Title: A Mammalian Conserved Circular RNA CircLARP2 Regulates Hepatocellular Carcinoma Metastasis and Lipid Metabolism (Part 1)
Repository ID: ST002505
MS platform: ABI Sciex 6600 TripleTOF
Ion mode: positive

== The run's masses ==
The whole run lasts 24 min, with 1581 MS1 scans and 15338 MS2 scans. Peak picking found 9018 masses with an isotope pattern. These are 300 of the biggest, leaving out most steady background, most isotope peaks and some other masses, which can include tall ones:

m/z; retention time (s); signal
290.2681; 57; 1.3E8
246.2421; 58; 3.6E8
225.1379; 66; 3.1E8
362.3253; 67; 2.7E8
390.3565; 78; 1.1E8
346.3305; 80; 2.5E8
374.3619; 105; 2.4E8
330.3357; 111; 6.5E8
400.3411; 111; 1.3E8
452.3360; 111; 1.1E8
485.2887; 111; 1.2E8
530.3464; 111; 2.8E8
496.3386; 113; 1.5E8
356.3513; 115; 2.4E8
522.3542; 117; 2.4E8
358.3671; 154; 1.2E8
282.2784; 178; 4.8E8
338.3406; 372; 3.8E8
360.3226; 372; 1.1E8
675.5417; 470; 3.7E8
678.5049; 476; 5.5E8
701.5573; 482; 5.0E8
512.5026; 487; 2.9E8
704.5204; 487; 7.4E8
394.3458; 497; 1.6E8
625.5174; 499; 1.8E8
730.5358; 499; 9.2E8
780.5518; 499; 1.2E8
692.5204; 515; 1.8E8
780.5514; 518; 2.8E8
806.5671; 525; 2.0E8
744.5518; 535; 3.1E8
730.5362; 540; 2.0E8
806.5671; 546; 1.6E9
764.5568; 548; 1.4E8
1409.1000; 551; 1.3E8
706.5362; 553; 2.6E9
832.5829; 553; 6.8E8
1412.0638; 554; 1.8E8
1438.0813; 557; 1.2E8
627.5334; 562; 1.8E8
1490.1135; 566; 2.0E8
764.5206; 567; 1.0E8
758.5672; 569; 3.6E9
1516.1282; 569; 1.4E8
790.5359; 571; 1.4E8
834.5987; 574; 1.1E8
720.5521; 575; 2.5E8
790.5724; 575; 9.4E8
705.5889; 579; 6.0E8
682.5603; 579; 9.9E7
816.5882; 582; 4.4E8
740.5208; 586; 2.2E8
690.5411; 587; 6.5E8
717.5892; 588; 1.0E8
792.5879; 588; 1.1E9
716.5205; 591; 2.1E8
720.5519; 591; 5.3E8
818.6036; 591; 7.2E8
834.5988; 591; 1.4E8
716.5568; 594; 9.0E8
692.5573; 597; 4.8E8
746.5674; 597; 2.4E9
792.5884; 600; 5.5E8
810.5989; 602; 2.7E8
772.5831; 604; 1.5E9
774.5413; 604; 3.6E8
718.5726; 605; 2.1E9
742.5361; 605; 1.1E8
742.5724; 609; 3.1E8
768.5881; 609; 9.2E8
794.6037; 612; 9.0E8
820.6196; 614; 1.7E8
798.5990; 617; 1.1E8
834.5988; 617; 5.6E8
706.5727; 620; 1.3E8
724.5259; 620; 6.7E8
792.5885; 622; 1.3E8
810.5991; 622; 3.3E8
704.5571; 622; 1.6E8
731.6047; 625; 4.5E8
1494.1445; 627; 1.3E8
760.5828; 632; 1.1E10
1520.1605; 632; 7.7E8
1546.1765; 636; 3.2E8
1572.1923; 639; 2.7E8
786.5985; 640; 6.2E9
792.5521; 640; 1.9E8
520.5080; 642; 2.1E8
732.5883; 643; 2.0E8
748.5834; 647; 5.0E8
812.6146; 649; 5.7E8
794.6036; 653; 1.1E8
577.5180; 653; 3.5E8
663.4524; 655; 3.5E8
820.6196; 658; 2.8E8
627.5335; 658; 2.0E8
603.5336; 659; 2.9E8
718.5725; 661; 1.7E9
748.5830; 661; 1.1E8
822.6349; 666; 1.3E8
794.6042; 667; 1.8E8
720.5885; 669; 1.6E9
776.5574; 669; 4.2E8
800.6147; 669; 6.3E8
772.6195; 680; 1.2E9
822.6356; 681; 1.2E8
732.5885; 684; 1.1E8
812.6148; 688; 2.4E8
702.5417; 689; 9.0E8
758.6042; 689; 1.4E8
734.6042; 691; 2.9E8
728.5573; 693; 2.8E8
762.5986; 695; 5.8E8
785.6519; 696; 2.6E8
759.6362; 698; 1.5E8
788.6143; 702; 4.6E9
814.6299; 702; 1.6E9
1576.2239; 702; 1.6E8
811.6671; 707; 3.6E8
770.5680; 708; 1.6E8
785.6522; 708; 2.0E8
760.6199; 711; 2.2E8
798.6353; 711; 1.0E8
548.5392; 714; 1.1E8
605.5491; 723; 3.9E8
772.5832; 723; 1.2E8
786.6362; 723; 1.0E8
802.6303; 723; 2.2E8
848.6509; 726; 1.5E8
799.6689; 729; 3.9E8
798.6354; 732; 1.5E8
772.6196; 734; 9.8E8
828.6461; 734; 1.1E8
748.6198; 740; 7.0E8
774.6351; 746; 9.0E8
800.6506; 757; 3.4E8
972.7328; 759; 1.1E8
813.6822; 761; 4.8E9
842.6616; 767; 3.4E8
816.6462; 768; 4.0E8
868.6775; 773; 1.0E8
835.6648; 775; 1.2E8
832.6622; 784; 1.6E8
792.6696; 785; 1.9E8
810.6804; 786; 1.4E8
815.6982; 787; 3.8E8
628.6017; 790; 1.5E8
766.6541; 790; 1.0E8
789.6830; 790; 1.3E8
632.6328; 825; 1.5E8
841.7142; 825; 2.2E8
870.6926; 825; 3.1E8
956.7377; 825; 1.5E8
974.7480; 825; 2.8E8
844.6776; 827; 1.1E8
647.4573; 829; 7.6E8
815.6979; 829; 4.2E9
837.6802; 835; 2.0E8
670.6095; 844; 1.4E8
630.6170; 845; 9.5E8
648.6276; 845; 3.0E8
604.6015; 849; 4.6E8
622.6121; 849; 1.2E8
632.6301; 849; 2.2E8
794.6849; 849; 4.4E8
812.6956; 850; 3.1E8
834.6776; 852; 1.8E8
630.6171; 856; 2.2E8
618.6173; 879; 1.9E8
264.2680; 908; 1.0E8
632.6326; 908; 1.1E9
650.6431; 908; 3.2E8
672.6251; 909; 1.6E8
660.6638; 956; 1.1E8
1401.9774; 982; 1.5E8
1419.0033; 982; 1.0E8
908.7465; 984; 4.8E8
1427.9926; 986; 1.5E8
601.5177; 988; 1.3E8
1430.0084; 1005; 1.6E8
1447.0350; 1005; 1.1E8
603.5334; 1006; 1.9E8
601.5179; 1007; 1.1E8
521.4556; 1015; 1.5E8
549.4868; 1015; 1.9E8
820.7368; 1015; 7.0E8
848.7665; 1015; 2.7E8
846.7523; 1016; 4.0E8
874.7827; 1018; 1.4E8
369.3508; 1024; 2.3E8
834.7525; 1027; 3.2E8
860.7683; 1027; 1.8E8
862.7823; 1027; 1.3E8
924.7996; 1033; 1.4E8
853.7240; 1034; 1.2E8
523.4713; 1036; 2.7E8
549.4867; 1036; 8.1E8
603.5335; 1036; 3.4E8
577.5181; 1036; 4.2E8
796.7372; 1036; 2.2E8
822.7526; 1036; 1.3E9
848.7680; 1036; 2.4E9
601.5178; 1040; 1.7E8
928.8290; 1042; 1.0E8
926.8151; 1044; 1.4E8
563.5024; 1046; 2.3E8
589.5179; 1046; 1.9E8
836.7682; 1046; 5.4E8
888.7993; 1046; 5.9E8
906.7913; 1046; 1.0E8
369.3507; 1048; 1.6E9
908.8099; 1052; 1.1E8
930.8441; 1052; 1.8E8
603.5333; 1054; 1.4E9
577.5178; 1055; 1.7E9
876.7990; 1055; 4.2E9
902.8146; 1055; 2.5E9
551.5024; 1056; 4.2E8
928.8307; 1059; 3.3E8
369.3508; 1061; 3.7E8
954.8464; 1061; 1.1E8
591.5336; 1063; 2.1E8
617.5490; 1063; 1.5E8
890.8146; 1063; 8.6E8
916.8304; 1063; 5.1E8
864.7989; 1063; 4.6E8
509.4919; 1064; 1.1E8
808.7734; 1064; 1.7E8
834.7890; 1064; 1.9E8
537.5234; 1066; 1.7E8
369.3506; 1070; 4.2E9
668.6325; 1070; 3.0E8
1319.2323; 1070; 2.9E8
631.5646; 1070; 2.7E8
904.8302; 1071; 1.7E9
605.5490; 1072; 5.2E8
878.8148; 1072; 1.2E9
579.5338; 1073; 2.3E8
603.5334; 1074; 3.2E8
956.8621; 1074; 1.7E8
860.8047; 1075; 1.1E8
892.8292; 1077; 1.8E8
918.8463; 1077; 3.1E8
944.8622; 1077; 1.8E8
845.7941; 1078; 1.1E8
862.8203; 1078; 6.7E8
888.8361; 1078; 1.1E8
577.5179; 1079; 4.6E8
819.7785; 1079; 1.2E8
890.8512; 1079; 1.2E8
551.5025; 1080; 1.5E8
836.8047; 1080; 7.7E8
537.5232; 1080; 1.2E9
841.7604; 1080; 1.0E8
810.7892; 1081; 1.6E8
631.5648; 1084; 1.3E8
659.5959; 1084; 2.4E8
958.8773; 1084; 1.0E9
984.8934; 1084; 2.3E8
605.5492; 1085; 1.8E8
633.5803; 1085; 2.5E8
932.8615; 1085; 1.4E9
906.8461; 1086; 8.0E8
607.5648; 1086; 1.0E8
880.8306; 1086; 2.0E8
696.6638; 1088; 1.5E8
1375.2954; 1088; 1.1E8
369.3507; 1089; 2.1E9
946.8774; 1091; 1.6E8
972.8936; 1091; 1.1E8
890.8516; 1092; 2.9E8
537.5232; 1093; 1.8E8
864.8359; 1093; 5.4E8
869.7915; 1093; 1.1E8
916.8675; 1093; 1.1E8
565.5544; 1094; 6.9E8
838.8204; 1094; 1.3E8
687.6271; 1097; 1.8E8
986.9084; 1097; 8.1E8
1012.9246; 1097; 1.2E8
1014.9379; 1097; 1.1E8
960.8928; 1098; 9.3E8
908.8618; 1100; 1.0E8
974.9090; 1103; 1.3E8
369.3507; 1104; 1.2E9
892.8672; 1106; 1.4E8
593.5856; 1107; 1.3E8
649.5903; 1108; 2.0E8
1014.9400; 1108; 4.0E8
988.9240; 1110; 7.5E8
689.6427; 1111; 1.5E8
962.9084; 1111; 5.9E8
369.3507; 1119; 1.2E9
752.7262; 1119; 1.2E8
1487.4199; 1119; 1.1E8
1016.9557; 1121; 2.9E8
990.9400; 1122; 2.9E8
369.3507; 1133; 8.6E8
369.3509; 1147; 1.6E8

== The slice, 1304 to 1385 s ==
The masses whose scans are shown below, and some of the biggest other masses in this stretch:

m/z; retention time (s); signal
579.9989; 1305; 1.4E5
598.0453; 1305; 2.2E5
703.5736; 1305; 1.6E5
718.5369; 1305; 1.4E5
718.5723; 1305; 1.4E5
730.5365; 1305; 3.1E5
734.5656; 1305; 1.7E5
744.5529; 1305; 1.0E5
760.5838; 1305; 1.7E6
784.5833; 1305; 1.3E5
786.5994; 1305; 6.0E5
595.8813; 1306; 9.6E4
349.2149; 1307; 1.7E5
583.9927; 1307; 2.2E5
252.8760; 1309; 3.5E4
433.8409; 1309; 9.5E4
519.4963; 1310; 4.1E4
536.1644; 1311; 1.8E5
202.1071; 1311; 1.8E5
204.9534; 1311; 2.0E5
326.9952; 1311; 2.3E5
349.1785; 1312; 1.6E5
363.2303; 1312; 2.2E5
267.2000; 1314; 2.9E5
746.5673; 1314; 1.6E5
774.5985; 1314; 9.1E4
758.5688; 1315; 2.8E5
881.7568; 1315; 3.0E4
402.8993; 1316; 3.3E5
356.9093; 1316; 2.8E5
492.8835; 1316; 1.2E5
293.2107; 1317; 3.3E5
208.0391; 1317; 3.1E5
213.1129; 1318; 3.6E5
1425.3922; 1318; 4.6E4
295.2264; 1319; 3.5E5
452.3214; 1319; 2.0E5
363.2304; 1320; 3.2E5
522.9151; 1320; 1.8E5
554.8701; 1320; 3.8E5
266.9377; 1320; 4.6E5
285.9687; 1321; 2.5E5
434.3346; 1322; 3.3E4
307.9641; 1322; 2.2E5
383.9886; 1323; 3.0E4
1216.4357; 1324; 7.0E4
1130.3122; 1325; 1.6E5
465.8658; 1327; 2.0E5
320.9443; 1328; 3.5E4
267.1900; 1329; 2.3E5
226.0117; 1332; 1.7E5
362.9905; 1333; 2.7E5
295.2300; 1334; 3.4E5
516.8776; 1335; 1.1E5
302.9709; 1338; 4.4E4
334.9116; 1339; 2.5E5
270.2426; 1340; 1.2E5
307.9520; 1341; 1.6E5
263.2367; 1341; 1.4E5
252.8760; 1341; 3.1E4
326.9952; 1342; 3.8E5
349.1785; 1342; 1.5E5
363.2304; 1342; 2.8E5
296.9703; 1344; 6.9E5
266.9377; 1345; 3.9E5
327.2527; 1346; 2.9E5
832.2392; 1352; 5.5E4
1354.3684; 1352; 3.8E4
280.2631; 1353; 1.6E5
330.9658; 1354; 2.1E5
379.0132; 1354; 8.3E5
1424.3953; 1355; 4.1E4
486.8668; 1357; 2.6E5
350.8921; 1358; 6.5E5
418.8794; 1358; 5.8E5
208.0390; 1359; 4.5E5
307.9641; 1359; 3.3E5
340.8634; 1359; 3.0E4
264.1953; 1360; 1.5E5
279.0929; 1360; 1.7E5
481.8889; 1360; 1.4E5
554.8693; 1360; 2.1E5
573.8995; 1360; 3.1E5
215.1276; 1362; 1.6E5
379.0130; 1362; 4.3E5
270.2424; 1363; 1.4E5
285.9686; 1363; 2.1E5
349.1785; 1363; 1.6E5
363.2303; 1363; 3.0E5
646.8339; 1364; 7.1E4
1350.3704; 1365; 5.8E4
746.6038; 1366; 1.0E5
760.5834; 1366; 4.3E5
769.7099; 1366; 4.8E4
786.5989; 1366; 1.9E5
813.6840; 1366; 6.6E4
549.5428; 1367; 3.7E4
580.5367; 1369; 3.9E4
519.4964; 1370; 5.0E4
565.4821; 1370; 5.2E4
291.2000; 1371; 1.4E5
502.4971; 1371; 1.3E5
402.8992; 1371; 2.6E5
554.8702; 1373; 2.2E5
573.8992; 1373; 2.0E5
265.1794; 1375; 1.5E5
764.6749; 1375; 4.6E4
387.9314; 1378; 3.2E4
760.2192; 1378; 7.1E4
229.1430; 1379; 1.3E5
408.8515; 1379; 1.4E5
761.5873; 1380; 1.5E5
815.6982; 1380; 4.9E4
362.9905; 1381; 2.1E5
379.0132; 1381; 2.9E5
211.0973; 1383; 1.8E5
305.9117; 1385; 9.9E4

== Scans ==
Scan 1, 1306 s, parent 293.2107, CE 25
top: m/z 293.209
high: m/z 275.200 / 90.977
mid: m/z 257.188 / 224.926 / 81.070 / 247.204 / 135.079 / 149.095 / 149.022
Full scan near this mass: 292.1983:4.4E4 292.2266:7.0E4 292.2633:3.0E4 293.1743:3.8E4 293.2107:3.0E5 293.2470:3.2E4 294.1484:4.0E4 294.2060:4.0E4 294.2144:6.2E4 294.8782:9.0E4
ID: Mass differences fit H2O to 275.200. By mass alone: 81.070 C6H9+.

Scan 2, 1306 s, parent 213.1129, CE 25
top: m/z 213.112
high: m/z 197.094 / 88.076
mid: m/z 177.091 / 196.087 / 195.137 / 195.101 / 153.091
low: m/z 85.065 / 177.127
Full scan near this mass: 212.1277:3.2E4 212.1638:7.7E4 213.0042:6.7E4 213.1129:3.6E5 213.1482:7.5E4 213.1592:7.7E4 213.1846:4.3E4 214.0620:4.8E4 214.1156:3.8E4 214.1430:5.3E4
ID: Mass differences fit NH3 to 196.087. C12H13N4+; most likely C12H12N4 as [M+H]+. No structure assigned.

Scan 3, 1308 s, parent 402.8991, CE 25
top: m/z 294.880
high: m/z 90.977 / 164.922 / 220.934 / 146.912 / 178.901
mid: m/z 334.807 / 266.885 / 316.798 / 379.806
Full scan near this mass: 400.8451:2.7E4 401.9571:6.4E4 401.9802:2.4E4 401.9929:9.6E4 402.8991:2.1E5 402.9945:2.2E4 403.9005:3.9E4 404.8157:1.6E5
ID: Reads as inorganic or metal-containing ion. Confidence 0.80.

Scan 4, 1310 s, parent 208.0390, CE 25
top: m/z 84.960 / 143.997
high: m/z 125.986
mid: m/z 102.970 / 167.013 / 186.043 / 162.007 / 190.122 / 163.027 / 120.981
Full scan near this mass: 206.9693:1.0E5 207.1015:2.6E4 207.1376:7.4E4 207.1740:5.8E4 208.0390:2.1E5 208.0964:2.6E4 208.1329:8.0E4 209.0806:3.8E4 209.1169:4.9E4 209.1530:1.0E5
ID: Reads as calcium adduct ion (CaC7H10N3O2+). Confidence 0.80.

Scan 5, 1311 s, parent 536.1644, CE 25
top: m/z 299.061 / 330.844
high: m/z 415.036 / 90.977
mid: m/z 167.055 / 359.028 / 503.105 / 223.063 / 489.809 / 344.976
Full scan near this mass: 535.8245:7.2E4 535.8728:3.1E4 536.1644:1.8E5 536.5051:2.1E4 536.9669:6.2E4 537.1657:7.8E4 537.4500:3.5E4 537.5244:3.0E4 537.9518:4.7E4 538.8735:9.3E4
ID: Reads as siloxane background ion. Confidence 0.95.

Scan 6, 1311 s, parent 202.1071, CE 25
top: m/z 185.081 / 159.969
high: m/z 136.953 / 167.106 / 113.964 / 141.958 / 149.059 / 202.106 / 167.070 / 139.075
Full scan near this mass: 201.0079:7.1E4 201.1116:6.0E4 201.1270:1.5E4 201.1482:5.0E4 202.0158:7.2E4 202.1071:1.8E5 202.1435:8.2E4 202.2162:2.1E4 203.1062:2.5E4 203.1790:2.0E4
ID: Mass differences fit NH3 to 185.081, H2O + NH3 to 167.070. Ion formula C9H16NO4+; adduct and structure open.

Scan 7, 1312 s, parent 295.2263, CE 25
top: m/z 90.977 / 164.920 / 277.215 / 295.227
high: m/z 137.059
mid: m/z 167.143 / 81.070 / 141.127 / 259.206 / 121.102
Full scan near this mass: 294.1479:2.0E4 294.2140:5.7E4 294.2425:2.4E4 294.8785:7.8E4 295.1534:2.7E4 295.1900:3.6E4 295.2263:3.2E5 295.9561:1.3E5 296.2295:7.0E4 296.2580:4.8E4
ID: Mass differences fit 2 H2O to 259.206. C18H31O3+; most likely C18H30O3 as [M+H]+. No structure assigned.

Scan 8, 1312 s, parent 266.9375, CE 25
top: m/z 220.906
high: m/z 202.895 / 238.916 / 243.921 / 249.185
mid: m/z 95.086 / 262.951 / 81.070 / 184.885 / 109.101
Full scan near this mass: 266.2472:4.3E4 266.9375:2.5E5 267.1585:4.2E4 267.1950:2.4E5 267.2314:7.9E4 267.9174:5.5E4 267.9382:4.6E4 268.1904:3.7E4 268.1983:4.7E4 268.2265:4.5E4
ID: Reads as inorganic or metal-containing ion. A better scan would help confirm this. Confidence 0.78. The spectrum may be mixed.

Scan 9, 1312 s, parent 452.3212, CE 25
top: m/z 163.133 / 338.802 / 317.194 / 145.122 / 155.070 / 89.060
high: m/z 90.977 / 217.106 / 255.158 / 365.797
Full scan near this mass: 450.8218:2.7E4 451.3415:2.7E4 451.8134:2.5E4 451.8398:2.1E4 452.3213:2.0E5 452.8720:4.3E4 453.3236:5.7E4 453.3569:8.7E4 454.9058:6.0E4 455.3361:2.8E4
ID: Fragments: 163.133 C8H19O3+, 145.122 C8H17O2+. Tentatively Bis[2-(2-butoxyethoxy)ethyl] hexandioate, CCCCOCCOCCOC(=O)CCCCC(=O)OCCOCCOCCCC (C22H42O8, [M+NH4]+). Much of the strong signal is not assigned to this ion.

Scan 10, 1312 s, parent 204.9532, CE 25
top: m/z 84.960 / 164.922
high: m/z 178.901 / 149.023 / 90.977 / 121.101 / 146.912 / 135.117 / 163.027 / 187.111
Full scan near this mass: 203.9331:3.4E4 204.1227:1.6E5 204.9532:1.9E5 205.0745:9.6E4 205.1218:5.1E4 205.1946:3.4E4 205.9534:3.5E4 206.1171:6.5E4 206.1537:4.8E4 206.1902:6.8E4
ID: Unassigned. The spectrum may be mixed.

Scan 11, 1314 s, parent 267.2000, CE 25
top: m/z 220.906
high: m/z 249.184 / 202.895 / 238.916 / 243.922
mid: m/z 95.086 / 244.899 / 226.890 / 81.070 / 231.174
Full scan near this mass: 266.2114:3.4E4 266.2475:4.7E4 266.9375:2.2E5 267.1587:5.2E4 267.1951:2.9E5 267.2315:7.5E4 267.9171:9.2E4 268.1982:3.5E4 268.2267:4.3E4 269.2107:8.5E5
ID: No confident match or formula.

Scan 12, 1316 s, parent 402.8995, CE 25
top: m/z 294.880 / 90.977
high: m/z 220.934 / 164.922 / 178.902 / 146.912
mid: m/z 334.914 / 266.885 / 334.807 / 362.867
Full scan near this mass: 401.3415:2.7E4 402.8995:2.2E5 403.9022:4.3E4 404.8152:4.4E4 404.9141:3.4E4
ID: Reads as inorganic or metal-containing ion. Confidence 0.80.

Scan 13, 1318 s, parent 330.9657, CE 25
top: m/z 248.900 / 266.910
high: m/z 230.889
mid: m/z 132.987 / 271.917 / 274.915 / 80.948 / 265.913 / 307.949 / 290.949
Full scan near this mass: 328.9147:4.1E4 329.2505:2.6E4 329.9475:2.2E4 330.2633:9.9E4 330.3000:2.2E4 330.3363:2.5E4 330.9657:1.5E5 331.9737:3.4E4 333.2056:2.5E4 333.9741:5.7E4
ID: Reads as inorganic or metal-containing ion. Confidence 0.80.

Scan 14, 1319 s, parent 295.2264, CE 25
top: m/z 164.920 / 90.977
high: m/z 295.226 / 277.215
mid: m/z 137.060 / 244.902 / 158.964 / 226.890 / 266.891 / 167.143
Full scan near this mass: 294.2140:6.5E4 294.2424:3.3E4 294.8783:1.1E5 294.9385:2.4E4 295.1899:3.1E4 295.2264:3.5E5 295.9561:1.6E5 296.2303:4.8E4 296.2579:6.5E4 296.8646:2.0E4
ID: Assigned product ions: 167.143 C11H19O+, 137.060 C8H9O2+. C18H31O3+; most likely C18H30O3 as [M+H]+. No structure assigned. Much of the strong signal is not assigned to this ion.

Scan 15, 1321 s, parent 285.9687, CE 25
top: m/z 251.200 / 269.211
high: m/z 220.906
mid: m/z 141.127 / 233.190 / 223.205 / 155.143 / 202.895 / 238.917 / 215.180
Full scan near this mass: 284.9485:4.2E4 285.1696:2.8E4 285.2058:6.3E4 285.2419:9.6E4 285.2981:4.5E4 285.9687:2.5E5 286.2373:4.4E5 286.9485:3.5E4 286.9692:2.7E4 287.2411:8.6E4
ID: Not annotated. The spectrum may be mixed.

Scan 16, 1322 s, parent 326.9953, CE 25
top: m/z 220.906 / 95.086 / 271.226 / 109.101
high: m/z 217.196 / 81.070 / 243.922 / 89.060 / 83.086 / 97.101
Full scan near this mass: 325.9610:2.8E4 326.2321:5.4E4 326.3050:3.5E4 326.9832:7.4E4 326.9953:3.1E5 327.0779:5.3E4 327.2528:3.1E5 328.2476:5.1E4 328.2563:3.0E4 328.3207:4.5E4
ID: By mass alone: 109.101 C8H13+, 95.086 C7H11+, 89.060 C4H9O2+, 83.086 C6H11+, 81.070 C6H9+. Often a marker: 89.060 (polyethylene glycol unit); isomers are possible. The spectrum may be mixed.

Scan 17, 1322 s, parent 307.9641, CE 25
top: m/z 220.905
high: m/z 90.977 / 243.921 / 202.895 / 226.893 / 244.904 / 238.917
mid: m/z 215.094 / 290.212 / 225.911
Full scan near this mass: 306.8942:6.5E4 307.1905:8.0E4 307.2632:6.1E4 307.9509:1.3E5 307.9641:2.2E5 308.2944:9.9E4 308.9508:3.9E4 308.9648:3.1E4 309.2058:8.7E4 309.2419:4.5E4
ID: Reads as inorganic or metal-containing ion. Confidence 0.80. The spectrum may be mixed.

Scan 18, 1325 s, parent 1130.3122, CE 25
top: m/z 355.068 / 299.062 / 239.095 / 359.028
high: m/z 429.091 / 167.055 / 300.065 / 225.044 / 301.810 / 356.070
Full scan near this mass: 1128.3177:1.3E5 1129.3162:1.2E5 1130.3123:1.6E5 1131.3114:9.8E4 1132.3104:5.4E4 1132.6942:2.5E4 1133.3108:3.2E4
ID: Reads as siloxane background ion. Confidence 0.95.

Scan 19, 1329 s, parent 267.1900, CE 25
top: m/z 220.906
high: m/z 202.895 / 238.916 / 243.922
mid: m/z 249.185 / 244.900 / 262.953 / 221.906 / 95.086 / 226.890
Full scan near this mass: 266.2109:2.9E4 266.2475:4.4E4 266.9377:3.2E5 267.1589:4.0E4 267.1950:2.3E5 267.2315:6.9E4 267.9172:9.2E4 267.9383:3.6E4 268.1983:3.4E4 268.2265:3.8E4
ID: By mass alone: 95.086 C7H11+.

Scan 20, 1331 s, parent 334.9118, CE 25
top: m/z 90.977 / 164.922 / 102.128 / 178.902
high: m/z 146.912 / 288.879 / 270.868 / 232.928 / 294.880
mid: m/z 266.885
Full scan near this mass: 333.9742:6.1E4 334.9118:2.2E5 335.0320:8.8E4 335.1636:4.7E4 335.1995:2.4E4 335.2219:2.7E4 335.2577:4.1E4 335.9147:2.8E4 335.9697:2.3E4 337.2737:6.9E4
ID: Reads as inorganic or metal-containing ion. Confidence 0.80. The spectrum may be mixed.

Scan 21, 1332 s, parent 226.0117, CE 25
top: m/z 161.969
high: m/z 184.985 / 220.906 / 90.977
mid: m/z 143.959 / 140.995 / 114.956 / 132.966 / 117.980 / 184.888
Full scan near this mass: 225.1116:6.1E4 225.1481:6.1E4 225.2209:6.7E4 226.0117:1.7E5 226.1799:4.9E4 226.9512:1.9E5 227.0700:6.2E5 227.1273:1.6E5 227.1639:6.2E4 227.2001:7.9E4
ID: Reads as inorganic or metal-containing ion. Confidence 0.80. The spectrum may be mixed.

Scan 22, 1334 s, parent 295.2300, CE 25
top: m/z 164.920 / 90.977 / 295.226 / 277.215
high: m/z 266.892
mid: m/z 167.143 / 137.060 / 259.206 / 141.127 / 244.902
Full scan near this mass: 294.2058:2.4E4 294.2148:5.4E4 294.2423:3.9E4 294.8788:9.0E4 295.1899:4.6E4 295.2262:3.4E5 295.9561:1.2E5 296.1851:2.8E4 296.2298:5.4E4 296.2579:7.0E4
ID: Unassigned.

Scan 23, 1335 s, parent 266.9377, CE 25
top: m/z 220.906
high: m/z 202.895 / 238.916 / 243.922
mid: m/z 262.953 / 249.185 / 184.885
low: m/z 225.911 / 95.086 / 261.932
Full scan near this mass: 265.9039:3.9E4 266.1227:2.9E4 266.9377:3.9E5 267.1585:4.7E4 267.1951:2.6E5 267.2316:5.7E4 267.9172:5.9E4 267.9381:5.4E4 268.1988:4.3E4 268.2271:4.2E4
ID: Reads as inorganic or metal-containing ion. Confidence 0.80.

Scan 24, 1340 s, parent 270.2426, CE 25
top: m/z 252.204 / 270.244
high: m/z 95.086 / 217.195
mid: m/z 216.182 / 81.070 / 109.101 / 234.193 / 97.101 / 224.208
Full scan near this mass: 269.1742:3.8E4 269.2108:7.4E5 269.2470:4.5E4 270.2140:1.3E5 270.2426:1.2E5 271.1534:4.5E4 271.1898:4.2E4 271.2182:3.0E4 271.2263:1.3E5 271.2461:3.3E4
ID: Assigned product ions: 217.195 C16H25+, 95.086 C7H11+. Ion formula probably C16H32NO2+. The spectrum may be mixed.

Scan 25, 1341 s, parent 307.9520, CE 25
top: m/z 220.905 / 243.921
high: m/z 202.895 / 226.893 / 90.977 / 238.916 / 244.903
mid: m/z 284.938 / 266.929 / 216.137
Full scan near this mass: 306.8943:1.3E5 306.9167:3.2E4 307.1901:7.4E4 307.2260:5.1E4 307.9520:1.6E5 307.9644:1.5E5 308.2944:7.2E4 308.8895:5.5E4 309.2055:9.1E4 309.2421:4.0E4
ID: Reads as inorganic or metal-containing ion. Confidence 0.80. The spectrum may be mixed.

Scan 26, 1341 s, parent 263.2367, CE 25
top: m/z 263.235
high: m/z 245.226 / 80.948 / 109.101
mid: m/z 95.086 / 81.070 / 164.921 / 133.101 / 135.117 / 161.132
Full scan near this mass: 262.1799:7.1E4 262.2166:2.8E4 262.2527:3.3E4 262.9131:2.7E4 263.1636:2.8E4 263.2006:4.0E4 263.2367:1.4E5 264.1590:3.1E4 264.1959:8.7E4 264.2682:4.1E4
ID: Mass differences fit H2O to 245.226. By mass alone: 135.117 C10H15+, 133.101 C10H13+, 109.101 C8H13+, 95.086 C7H11+, 81.070 C6H9+.

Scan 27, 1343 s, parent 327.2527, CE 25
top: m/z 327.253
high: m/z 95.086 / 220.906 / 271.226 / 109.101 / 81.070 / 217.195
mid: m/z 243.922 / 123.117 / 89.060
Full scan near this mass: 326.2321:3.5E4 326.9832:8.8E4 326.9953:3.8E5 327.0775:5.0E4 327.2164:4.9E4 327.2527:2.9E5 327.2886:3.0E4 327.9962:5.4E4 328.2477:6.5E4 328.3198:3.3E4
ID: Ion formula C19H35O4+; adduct and structure open. A better scan would help confirm this. Confidence 0.95. The spectrum may be mixed.

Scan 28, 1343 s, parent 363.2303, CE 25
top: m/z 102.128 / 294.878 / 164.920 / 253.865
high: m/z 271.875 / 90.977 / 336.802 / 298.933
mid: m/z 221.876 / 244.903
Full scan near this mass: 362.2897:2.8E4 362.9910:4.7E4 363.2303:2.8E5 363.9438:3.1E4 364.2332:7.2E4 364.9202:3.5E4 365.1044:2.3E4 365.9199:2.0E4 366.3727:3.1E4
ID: By mass alone: 102.128 C6H16N+.

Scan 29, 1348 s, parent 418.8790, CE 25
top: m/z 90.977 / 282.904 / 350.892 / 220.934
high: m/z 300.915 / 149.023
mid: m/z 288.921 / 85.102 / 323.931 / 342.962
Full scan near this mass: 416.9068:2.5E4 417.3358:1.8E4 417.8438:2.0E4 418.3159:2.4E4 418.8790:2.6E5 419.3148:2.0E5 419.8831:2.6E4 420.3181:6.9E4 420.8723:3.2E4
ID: Reads as inorganic or metal-containing ion. Confidence 0.80.

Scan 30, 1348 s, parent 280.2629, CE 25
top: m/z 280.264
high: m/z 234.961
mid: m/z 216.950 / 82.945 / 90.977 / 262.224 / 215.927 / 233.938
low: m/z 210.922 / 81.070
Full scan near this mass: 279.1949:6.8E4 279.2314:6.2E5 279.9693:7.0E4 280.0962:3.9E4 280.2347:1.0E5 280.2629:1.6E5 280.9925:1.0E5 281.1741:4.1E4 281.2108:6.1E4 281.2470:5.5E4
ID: Ion formula probably C18H34NO+. This ion alone may not settle the call. The spectrum may be mixed.

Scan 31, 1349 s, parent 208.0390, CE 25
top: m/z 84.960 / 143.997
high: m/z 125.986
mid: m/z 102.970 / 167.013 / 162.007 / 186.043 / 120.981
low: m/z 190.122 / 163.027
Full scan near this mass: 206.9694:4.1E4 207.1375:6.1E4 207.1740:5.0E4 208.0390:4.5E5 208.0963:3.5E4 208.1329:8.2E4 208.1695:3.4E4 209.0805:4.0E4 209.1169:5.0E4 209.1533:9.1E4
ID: Reads as calcium adduct ion (CaC7H10N3O2+). Confidence 0.80.

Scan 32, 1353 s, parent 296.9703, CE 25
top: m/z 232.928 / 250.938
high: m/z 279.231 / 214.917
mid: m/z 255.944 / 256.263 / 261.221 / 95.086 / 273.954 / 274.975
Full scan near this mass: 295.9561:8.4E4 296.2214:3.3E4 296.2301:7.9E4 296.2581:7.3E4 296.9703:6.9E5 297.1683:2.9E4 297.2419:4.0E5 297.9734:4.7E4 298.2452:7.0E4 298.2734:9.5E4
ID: By mass alone: 95.086 C7H11+.

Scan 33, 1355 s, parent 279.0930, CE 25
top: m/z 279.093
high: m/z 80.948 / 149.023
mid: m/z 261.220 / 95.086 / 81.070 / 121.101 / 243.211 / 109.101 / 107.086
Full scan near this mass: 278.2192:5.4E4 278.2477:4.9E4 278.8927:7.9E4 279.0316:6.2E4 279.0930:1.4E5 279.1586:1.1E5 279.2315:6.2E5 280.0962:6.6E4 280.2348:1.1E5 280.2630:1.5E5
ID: Unassigned. The spectrum may be mixed.

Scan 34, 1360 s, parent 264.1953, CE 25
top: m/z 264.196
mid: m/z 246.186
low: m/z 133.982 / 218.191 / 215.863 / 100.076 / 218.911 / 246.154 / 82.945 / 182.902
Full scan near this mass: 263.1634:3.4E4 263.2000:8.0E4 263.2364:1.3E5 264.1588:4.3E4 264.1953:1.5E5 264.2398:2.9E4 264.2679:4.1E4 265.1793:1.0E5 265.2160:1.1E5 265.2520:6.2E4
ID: Mass differences fit H2O to 246.186, CH2O2 to 218.191. Peaks explained: 246.186 C16H24NO+, 218.191 C15H24N+. Ion formula C16H26NO2+; adduct and structure open.

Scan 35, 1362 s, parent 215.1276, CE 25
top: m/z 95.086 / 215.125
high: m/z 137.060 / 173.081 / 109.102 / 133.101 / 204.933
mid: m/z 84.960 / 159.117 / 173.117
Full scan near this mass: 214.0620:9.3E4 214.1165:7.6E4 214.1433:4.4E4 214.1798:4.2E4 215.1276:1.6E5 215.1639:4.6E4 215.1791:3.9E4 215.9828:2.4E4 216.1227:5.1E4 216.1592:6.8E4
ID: Mass differences fit C2H2O to 173.117, C3H6 to 173.081. Tentative formulas, best first: C11H19O4+, score 0.84. Under C11H19O4+: assigned product ions: 173.117 C9H17O3+, 173.081 C8H13O4+, 137.060 C8H9O2+, 133.101 C10H13+, 109.102 C8H13+, 95.086 C7H11+.

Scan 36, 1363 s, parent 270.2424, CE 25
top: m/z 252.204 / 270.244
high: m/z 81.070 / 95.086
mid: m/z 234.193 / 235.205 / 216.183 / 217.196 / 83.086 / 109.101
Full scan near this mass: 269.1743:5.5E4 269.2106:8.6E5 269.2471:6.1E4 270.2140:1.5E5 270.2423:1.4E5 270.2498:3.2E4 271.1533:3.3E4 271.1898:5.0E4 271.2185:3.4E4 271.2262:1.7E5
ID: Ion formula probably C16H32NO2+. The spectrum may be mixed.

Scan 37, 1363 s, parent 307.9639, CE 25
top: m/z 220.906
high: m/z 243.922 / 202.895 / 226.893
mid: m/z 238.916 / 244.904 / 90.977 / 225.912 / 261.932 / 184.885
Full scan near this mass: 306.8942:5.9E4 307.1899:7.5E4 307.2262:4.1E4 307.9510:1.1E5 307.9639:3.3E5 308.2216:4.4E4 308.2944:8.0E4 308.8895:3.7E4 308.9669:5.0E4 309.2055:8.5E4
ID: Reads as inorganic or metal-containing ion. Confidence 0.80.

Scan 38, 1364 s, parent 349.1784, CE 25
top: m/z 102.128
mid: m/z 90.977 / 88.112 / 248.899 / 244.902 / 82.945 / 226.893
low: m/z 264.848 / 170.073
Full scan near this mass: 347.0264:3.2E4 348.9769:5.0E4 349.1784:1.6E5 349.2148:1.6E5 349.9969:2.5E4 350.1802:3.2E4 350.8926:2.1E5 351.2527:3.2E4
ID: By mass alone: 102.128 C6H16N+, 88.112 C5H14N+. The spectrum may be mixed.

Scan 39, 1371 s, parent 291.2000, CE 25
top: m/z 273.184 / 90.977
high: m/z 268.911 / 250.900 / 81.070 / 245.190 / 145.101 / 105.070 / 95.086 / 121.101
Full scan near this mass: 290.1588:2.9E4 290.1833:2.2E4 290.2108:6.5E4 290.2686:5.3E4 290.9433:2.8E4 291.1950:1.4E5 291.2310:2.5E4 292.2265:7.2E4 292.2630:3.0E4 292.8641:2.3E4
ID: By mass alone: 81.070 C6H9+.

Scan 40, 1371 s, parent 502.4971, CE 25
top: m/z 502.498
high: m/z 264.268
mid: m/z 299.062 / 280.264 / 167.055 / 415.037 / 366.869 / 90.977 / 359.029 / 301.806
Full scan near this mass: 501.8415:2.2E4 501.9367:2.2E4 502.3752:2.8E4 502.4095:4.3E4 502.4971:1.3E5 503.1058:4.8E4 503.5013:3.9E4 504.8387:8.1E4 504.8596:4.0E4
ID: Ion formula C34H64NO+; adduct and structure open. This ion alone may not settle the call.

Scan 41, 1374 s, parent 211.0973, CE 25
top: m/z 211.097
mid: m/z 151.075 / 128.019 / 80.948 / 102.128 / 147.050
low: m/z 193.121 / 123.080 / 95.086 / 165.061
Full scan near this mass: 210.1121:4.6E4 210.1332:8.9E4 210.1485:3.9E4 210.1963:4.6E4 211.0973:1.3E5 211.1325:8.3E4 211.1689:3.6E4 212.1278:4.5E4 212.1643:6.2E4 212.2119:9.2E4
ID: Fragment formulas: 151.075 C9H11O2+, 123.080 C8H11O+. Ion formula probably C11H15O4+. The spectrum may be mixed.

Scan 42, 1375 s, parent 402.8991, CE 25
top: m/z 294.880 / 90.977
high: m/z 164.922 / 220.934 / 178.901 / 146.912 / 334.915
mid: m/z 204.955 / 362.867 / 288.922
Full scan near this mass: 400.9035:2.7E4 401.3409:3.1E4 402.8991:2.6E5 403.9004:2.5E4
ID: Reads as inorganic or metal-containing ion. Confidence 0.80.

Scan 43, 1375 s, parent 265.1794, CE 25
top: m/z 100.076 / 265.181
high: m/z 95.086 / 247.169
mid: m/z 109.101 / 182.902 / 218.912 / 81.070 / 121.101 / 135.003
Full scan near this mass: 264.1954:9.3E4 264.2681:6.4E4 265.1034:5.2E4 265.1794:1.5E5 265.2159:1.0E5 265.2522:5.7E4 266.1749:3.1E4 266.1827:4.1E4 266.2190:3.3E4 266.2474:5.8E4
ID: Ion formula probably C16H25O3+. This spectrum alone may not be enough to confirm it. The spectrum may be mixed.

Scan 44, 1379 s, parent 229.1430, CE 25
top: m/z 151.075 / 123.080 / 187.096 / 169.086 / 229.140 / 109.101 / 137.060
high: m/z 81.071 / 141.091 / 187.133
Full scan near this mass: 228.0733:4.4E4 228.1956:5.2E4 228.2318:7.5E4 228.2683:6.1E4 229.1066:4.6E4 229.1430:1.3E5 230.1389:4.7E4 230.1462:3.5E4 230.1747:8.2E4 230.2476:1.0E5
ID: Mass differences fit C2H2O to 187.133, C3H6 to 187.096. By mass alone: 141.091 C8H13O2+, 123.080 C8H11O+, 109.101 C8H13+, 81.071 C6H9+.

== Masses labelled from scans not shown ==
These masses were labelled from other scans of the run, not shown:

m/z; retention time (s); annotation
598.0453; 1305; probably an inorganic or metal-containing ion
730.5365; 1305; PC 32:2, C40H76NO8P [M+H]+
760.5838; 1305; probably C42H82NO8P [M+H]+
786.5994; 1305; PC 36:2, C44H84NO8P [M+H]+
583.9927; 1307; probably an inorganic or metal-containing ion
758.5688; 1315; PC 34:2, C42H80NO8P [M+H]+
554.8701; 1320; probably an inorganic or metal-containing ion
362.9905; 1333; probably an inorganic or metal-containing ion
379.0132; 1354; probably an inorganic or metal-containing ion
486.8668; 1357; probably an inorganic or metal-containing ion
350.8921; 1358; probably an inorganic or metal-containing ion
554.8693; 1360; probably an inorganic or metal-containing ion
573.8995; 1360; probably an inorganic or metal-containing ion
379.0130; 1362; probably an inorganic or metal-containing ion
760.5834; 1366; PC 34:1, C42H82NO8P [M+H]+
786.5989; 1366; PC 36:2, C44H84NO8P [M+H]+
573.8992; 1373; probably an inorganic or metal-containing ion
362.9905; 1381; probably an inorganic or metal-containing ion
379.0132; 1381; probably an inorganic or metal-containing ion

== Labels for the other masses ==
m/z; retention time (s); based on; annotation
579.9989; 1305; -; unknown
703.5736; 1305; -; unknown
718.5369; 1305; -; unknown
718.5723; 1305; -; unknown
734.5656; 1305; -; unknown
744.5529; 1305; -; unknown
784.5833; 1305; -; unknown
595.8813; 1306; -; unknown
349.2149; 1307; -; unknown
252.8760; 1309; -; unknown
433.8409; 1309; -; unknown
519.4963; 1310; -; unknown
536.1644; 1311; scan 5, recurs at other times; probably a siloxane background ion (perhaps background, or a peak's tail)
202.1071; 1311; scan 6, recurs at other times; probably C9H16NO4+ (perhaps background, or a peak's tail)
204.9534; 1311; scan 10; unknown
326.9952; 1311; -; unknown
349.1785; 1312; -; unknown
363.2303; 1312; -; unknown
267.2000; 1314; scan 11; unknown
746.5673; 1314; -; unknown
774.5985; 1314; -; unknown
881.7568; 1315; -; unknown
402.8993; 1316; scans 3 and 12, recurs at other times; probably an inorganic or metal-containing ion (perhaps background, or a peak's tail)
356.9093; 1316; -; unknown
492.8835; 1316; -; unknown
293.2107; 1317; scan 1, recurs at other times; unknown (perhaps background, or a peak's tail)
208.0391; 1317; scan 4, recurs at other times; probably a calcium adduct ion (perhaps background, or a peak's tail)
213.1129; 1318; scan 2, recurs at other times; probably C12H12N4 [M+H]+ (perhaps background, or a peak's tail)
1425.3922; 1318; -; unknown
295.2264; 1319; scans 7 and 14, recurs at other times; probably C18H30O3 [M+H]+ (perhaps background, or a peak's tail)
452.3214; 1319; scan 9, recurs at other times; tentatively Bis[2-(2-butoxyethoxy)ethyl] hexandioate, C22H42O8 [M+NH4]+ (the spectrum may be mixed), usually a lab contaminant (perhaps background, or a peak's tail)
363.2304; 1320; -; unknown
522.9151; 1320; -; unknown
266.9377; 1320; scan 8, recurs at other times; probably an inorganic or metal-containing ion (perhaps background, or a peak's tail)
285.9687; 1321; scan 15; unknown
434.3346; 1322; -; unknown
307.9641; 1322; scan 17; probably an inorganic or metal-containing ion
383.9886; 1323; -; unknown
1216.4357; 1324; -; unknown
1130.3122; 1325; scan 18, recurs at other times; probably a siloxane background ion (perhaps background, or a peak's tail)
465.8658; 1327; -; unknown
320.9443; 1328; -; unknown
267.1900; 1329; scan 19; unknown
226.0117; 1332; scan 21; probably an inorganic or metal-containing ion
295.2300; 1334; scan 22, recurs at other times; unknown (perhaps background, or a peak's tail)
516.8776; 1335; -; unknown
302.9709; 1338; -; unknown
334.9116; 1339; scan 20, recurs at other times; probably an inorganic or metal-containing ion (perhaps background, or a peak's tail)
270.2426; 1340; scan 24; tentatively C16H32NO2+ (the spectrum may be mixed)
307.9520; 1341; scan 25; probably an inorganic or metal-containing ion
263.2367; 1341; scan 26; unknown
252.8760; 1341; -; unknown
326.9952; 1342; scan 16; unknown
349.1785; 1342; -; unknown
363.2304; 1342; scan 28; unknown
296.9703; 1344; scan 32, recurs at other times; unknown (perhaps background, or a peak's tail)
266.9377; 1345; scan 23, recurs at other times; probably an inorganic or metal-containing ion (perhaps background, or a peak's tail)
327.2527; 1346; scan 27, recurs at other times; probably C19H35O4+ (the spectrum may be mixed) (perhaps background, or a peak's tail)
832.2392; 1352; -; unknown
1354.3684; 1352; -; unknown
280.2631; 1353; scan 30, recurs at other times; tentatively C18H34NO+ (the spectrum may be mixed) (perhaps background, or a peak's tail)
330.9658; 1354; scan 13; probably an inorganic or metal-containing ion
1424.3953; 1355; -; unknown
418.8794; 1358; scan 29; probably an inorganic or metal-containing ion
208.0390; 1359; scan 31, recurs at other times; probably a calcium adduct ion (perhaps background, or a peak's tail)
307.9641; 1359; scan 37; probably an inorganic or metal-containing ion
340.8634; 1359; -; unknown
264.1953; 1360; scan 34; probably C16H26NO2+
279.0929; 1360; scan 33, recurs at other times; unknown (perhaps background, or a peak's tail)
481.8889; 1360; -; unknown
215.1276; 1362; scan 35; unknown
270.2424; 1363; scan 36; tentatively C16H32NO2+ (the spectrum may be mixed)
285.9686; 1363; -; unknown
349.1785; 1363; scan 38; unknown
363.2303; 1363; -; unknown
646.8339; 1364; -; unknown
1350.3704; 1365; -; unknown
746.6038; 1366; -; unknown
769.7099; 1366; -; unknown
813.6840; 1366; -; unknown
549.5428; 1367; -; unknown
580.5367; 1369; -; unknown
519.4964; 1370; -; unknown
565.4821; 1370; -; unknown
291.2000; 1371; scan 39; unknown
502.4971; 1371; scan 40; probably C34H64NO+
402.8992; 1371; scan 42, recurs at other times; probably an inorganic or metal-containing ion (perhaps background, or a peak's tail)
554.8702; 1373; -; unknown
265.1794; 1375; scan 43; tentatively C16H25O3+ (the spectrum may be mixed)
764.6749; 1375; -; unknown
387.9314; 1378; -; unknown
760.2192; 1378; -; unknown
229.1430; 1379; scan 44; unknown
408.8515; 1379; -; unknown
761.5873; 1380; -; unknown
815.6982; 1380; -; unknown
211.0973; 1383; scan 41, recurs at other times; tentatively C11H15O4+ (the spectrum may be mixed) (perhaps background, or a peak's tail)
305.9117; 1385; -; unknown